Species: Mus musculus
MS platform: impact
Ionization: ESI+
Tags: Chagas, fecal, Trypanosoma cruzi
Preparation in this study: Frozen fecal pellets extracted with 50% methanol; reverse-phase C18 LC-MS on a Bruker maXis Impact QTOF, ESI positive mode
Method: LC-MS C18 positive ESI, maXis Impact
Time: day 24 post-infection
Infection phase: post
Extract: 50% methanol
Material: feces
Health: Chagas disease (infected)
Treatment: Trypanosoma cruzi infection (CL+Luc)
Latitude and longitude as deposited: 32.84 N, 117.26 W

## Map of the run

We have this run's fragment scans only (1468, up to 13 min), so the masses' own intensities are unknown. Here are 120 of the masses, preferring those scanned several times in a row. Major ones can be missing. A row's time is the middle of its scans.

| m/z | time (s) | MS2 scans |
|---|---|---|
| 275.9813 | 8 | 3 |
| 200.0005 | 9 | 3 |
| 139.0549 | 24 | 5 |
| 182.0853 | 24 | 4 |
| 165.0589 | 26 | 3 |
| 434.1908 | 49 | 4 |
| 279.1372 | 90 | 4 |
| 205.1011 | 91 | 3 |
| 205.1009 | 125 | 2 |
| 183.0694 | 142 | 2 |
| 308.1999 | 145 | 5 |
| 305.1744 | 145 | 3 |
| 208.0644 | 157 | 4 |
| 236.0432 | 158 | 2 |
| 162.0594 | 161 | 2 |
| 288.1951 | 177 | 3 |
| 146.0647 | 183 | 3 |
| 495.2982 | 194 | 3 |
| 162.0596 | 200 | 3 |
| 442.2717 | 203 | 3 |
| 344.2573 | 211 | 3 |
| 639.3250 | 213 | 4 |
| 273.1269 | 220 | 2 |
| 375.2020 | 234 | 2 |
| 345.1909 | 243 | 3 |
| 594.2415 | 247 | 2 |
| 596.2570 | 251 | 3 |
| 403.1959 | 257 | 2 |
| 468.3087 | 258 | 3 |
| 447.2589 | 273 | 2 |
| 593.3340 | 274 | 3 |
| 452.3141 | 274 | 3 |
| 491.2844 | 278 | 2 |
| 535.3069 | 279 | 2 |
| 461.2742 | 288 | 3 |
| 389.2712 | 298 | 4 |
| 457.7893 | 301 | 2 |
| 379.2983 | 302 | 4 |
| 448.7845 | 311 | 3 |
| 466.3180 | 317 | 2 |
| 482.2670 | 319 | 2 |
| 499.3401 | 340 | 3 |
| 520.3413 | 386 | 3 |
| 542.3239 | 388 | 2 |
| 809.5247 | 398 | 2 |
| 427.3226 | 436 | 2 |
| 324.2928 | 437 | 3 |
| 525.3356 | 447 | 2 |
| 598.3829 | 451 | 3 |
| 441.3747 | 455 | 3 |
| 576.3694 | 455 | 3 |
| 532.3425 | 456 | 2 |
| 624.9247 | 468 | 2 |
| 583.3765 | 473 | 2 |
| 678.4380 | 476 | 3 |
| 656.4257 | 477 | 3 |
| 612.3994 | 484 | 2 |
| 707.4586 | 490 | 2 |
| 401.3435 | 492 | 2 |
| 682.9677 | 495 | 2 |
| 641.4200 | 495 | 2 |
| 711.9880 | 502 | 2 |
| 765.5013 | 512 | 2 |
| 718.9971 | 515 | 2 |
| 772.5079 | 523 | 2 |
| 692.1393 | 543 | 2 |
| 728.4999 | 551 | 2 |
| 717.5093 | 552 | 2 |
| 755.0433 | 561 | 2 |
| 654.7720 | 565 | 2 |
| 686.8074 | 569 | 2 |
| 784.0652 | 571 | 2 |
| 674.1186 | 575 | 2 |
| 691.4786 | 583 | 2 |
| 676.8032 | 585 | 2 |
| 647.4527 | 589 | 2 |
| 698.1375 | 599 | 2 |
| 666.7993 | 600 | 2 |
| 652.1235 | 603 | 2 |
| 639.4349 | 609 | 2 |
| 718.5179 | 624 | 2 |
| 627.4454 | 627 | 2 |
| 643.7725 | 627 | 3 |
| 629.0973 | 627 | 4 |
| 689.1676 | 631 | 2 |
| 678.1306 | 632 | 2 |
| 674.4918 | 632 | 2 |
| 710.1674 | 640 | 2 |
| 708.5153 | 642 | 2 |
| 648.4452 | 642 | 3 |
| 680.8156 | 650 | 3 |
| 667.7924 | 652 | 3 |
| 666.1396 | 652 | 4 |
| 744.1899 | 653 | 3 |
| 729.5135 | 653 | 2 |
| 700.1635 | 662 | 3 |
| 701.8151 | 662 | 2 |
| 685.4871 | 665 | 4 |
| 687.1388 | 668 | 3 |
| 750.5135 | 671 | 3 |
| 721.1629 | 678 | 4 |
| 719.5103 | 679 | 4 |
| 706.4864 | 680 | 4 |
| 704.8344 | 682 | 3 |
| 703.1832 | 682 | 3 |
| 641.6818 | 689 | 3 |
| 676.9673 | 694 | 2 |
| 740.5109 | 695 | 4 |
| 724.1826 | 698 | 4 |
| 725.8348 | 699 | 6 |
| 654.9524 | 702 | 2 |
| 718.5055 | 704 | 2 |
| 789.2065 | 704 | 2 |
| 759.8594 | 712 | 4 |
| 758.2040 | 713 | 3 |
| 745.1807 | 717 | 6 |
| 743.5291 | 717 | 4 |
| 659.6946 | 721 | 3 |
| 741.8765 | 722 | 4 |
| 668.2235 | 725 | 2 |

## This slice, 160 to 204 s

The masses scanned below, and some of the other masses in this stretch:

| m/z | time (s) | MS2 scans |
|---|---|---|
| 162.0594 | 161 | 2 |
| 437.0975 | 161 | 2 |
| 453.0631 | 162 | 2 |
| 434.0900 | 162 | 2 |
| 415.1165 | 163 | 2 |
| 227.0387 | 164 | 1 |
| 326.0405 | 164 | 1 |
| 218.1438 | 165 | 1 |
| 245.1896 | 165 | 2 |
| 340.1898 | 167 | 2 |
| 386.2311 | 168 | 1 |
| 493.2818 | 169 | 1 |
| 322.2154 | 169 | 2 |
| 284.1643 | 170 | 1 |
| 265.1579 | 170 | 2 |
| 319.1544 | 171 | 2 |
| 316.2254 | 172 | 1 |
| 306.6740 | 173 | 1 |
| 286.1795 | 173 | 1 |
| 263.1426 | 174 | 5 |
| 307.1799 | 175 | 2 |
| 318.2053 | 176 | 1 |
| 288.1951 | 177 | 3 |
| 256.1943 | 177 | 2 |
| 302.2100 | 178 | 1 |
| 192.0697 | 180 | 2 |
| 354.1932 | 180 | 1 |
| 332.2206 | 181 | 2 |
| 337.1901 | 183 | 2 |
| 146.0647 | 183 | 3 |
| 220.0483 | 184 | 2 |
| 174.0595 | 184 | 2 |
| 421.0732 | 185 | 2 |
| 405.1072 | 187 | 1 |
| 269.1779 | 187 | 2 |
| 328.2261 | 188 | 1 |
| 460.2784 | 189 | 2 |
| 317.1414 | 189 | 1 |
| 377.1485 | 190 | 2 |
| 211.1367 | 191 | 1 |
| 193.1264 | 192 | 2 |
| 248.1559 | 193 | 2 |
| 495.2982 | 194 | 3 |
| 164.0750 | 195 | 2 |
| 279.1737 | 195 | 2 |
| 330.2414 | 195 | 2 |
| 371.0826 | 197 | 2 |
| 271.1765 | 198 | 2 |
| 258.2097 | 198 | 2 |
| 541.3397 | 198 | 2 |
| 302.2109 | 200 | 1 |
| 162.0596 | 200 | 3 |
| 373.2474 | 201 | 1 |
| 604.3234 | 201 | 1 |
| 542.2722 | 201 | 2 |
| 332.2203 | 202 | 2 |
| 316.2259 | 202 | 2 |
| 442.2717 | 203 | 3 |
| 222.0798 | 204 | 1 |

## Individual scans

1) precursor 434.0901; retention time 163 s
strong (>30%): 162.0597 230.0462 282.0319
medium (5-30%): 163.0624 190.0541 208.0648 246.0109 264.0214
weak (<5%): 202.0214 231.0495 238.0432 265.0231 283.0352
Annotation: Candidate ion formulas, none certain: C15H20N3O10S+ 0.22.

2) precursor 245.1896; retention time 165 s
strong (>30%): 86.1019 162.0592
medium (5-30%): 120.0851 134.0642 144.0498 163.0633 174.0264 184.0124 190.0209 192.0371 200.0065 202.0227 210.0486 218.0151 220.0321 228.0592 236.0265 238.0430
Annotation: Ion formula probably C12H25N2O3+. This scan alone may not settle the call. Much of the strong signal is not assigned to this ion.

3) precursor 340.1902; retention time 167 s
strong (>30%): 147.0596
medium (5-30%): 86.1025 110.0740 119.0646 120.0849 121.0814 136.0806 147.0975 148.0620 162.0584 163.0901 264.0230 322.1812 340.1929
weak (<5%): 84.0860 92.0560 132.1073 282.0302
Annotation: Neutral losses: H2O to 322.1812. Candidate ion formulas, none certain: C13H30N3O5S+ 0.08.

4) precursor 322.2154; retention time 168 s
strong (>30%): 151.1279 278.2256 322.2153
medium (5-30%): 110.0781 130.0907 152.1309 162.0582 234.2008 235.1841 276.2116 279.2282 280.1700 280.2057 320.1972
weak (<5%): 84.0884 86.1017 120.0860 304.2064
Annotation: Neutral losses: C2H2O to 280.2057, C3H6 to 280.1700, CO2 to 278.2256, CH2O2 to 276.2116.

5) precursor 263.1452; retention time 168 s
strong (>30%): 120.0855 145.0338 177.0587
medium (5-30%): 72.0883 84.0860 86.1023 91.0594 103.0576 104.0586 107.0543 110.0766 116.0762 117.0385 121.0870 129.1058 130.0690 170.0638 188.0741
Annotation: Candidate ion formulas, none certain: C11H23N2O3S+ 0.13.

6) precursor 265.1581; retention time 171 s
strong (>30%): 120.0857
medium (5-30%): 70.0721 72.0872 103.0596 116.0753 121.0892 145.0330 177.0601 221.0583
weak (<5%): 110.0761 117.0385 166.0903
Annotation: Likely formula C14H20N2O3 ([M+H]+, ion C14H21N2O3+). Much of the strong signal is not assigned to this ion.

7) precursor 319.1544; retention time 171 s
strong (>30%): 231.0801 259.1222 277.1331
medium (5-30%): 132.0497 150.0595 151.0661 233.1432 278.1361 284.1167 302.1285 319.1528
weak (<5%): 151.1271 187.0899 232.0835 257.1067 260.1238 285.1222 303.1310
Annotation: Ion formula probably C14H19N6O3+. This scan alone may not settle the call.
Peaks: 231.0801 C12H11N2O3+; 233.1432 C12H17N4O+; 259.1222 C13H15N4O2+; 277.1331 C13H17N4O3+; 284.1167 C14H14N5O2+; 302.1285 C14H16N5O3+; 319.1528 precursor

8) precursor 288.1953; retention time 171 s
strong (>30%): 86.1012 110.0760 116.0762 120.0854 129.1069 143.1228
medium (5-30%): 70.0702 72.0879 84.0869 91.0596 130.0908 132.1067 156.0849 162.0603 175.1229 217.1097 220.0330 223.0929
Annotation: Ion formula probably C13H26N3O4+. This scan alone may not settle the call. Much of the strong signal is not assigned to this ion.

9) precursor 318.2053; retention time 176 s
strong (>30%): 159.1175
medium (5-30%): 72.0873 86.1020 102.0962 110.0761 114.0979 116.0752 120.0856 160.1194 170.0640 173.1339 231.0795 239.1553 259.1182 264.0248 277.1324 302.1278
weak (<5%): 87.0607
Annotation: Likely formula C14H27N3O5 ([M+H]+, ion C14H28N3O5+). Class: Carboxylic acids and derivatives. This scan alone may not settle the call.
Structure candidates for C14H27N3O5 [M+H]+, most likely first: Ser-Val-Leu, CC(C)CC(NC(=O)C(NC(=O)C(N)CO)C(C)C)C(=O)O, p=11%; Ser-Val-Ile, CCC(C)C(NC(=O)C(NC(=O)C(N)CO)C(C)C)C(=O)O, p=6%; not listed, p=83%
Peaks: 159.1175 C12H15+; 173.1339 C13H17+

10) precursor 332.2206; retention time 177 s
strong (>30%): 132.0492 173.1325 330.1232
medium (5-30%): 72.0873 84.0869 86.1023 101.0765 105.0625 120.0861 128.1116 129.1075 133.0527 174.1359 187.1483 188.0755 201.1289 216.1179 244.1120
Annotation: Likely formula C15H29N3O5 ([M+H]+, ion C15H30N3O5+). Much of the strong signal is not assigned to this ion.

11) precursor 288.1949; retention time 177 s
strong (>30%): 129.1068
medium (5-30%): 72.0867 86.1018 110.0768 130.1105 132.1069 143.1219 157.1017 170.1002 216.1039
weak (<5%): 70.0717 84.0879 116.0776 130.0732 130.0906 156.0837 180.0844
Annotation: Likely formula C13H25N3O4 ([M+H]+, ion C13H26N3O4+). Much of the strong signal is not assigned to this ion.

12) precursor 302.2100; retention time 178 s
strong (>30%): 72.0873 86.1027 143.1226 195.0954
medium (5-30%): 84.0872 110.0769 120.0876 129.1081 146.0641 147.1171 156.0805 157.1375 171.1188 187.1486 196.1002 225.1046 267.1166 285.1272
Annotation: Ion formula probably C14H28N3O4+. This scan alone may not settle the call. Much of the strong signal is not assigned to this ion.

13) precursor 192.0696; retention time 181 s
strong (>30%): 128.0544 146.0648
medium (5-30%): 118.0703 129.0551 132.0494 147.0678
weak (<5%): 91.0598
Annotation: Tentatively N-acetyl-dl-methionine, CSCCC(NC(C)=O)C(=O)O (C7H13NO3S, [M+H]+). Class: Carboxylic acids and derivatives.
Structure candidates for C7H13NO3S [M+H]+, most likely first: N-acetyl-dl-methionine, CSCCC(NC(C)=O)C(=O)O, p=52%; CC(=O)CNC(CCS)C(=O)O, p=5%; not listed, p=43%
Peaks: 118.0703 C5H12NS+; 128.0544 C6H10NS+; 132.0494 C5H10NOS+; 146.0648 C6H12NOS+

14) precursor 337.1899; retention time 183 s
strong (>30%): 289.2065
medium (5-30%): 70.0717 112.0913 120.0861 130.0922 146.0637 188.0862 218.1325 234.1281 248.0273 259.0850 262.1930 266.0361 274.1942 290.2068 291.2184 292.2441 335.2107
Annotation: Ion formula probably C16H25N4O4+. This scan alone may not settle the call. Much of the strong signal is not assigned to this ion.

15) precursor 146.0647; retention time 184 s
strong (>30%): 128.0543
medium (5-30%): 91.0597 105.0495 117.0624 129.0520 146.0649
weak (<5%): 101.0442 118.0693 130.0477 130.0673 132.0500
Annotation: Likely formula C6H11NOS ([M+H]+, ion C6H12NOS+). This scan alone may not settle the call.
Peaks: 91.0597 C4H11S+; 118.0693 C5H12NS+; 128.0543 C6H10NS+; 146.0649 precursor

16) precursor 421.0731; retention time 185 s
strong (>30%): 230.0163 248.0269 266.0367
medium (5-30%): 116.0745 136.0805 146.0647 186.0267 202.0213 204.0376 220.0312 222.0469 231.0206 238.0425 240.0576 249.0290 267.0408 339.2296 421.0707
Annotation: Candidate ion formulas, none certain: C18H17N2O8S+ 0.11.

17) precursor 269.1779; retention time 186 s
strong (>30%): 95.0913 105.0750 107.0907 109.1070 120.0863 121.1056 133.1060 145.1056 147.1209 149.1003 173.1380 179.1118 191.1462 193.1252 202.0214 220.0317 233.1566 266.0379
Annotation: Ion formula probably C15H25O4+. This scan alone may not settle the call. Much of the strong signal is not assigned to this ion.

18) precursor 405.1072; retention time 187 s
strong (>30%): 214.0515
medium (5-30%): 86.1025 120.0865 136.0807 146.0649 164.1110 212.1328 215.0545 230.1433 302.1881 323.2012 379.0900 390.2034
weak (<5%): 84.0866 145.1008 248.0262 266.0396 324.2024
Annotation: Ion formula probably C20H18N2NaO6+.
Peaks: 214.0515 C12H8NO3+; 379.0900 C18H16N2NaO6+

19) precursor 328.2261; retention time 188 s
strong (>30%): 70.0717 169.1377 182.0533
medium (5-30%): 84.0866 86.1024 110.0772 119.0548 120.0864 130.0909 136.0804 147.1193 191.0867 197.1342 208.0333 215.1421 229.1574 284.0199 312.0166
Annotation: Ion formula probably C16H30N3O4+. This scan alone may not settle the call. Much of the strong signal is not assigned to this ion.

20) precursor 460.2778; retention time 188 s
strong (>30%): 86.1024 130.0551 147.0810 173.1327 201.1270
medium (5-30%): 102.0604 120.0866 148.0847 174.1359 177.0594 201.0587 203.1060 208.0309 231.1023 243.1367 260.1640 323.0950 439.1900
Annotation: Ion formula probably C20H38N5O7+.
Peaks: 147.0810 C10H11O+; 173.1327 C13H17+; 231.1023 C14H15O3+; 243.1367 C11H19N2O4+

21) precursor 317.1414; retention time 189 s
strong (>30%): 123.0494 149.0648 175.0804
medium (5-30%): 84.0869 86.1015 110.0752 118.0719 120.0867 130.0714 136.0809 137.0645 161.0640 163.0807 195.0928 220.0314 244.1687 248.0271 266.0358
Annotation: The ion is C18H21O5+. This scan alone may not settle the call. Much of the strong signal is not assigned to this ion.

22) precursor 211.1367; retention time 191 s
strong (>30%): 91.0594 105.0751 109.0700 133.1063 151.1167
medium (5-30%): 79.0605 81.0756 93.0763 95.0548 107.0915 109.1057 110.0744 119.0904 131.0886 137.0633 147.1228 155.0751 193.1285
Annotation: Neutral losses: C2H4O2 to 151.1167.

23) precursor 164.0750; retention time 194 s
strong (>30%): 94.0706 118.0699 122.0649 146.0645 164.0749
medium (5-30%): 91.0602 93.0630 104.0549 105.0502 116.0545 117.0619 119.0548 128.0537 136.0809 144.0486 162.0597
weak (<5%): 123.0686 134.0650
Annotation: Ion formula probably C6H14NO2S+. This scan alone may not settle the call.
Peaks: 104.0549 C4H10NS+; 116.0545 C5H10NS+; 118.0699 C5H12NS+; 119.0548 C5H11OS+; 122.0649 C4H12NOS+; 128.0537 C6H10NS+; 134.0650 C5H12NOS+; 136.0809 C5H14NOS+; 146.0645 C6H12NOS+; 164.0749 precursor

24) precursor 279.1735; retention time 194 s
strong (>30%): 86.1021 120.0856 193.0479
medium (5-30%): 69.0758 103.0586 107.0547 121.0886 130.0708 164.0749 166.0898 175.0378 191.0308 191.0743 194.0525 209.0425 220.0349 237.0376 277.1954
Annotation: The ion is C15H23N2O3+. This scan alone may not settle the call. Much of the strong signal is not assigned to this ion.

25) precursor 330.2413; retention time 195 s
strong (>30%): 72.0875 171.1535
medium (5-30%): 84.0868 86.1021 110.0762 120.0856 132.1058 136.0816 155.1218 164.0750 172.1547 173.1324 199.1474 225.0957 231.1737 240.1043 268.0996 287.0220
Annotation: Ion formula probably C16H32N3O4+. Much of the strong signal is not assigned to this ion.

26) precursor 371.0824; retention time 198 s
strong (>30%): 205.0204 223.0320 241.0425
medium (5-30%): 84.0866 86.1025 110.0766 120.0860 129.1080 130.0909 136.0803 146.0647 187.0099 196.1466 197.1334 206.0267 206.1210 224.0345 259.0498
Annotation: Reads as metal adduct ion. This scan alone may not settle the call.

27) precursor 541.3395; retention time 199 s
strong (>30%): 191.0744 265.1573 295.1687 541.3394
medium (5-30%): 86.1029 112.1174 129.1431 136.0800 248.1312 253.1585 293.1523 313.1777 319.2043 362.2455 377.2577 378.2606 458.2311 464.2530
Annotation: Ion formula probably C30H45N4O5+. This scan alone may not settle the call.
Peaks: 248.1312 C14H18NO3+; 265.1573 C14H21N2O3+; 293.1523 C15H21N2O4+; 313.1777 C15H25N2O5+; 319.2043 C18H27N2O3+; 362.2455 C20H32N3O3+; 464.2530 C27H34N3O4+; 541.3394 precursor

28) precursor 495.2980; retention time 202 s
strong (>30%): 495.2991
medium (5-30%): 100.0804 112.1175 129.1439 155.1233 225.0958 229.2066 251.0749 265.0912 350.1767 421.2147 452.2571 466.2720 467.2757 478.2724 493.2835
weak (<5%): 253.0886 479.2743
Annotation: Likely formula C28H38N4O4 ([M+H]+, ion C28H39N4O4+). This scan alone may not settle the call.
Structure candidates for C28H38N4O4 [M+H]+, most likely first: O=C1CC2NCCCNCCCCN(CCCN1)C(=O)CCc1ccc(O)c(c1)Oc1ccc2cc1 (in silico), p=11%; O=C1CC2NCCCNCCCCN(CCCN1)C(=O)C(Cc1ccc(O)cc1)c1cc2ccc1O (in silico), p=3%; not listed, p=86%
Peaks: 253.0886 C16H13O3+; 350.1767 C22H24NO3+; 421.2147 C25H29N2O4+; 452.2571 C26H34N3O4+; 466.2720 C27H36N3O4+; 478.2724 C28H36N3O4+; 495.2991 precursor

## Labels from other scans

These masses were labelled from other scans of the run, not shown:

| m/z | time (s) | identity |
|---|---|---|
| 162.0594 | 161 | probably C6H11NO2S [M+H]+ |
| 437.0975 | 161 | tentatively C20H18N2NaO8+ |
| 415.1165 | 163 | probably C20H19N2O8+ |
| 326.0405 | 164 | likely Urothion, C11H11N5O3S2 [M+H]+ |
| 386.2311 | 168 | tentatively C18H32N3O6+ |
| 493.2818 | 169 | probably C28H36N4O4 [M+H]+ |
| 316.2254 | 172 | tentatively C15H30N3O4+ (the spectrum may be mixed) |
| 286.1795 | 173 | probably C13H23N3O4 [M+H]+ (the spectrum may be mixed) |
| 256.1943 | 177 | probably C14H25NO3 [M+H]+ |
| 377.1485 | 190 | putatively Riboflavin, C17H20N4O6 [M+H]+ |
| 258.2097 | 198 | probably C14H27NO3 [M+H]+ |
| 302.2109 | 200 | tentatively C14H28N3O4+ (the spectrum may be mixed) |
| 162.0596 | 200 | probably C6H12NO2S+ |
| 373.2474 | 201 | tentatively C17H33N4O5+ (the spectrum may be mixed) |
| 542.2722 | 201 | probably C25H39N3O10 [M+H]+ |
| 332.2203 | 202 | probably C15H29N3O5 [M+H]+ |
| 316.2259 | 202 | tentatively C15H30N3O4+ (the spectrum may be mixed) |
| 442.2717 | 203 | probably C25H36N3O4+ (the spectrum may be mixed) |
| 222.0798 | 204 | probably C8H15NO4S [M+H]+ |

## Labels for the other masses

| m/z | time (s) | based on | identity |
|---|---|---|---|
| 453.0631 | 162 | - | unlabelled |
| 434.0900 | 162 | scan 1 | unlabelled |
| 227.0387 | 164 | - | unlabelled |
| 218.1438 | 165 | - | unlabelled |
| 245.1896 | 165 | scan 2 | tentatively C12H25N2O3+ (the spectrum may be mixed) |
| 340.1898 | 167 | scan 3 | unlabelled |
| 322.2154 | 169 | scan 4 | unlabelled |
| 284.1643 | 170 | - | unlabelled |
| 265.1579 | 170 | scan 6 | probably C14H20N2O3 [M+H]+ (the spectrum may be mixed) |
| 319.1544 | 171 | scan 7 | tentatively C14H19N6O3+ |
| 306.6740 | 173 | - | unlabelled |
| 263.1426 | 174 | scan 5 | unlabelled |
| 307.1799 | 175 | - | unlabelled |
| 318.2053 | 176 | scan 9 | probably C14H27N3O5 [M+H]+ |
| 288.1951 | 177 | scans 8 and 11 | probably C13H25N3O4 [M+H]+ (the spectrum may be mixed) |
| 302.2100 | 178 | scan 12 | tentatively C14H28N3O4+ (the spectrum may be mixed) |
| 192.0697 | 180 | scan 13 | tentatively N-acetyl-dl-methionine, C7H13NO3S [M+H]+ |
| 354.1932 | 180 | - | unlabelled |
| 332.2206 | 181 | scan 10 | probably C15H29N3O5 [M+H]+ (the spectrum may be mixed) |
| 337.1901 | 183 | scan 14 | tentatively C16H25N4O4+ (the spectrum may be mixed) |
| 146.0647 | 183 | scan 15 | probably C6H11NOS [M+H]+ |
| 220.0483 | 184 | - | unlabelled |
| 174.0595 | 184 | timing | probably [M+H-H2O]+ of the molecule that gives 192.0697 (tentatively N-acetyl-dl-methionine) |
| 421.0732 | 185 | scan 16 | unlabelled |
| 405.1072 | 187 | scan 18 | tentatively C20H18N2NaO6+ |
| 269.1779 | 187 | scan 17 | tentatively C15H25O4+ (the spectrum may be mixed) |
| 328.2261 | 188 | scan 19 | tentatively C16H30N3O4+ (the spectrum may be mixed) |
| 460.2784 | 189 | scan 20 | tentatively C20H38N5O7+ |
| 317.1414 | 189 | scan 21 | probably C18H21O5+ (the spectrum may be mixed) |
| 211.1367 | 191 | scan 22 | unlabelled |
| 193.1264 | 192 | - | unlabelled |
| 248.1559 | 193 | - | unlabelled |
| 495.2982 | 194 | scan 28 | probably C28H38N4O4 [M+H]+ |
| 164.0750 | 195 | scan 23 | tentatively C6H14NO2S+ |
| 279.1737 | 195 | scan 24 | probably C15H23N2O3+ (the spectrum may be mixed) |
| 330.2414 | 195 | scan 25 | tentatively C16H32N3O4+ (the spectrum may be mixed) |
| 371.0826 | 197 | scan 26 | probably a metal adduct ion |
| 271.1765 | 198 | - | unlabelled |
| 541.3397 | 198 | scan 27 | tentatively C30H45N4O5+ |
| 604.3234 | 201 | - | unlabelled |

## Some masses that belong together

- At 180 s, 2 masses probably come from one molecule, tentatively N-acetyl-dl-methionine (C7H13NO3S): 192.0697 [M+H]+ and 174.0595 [M+H-H2O]+.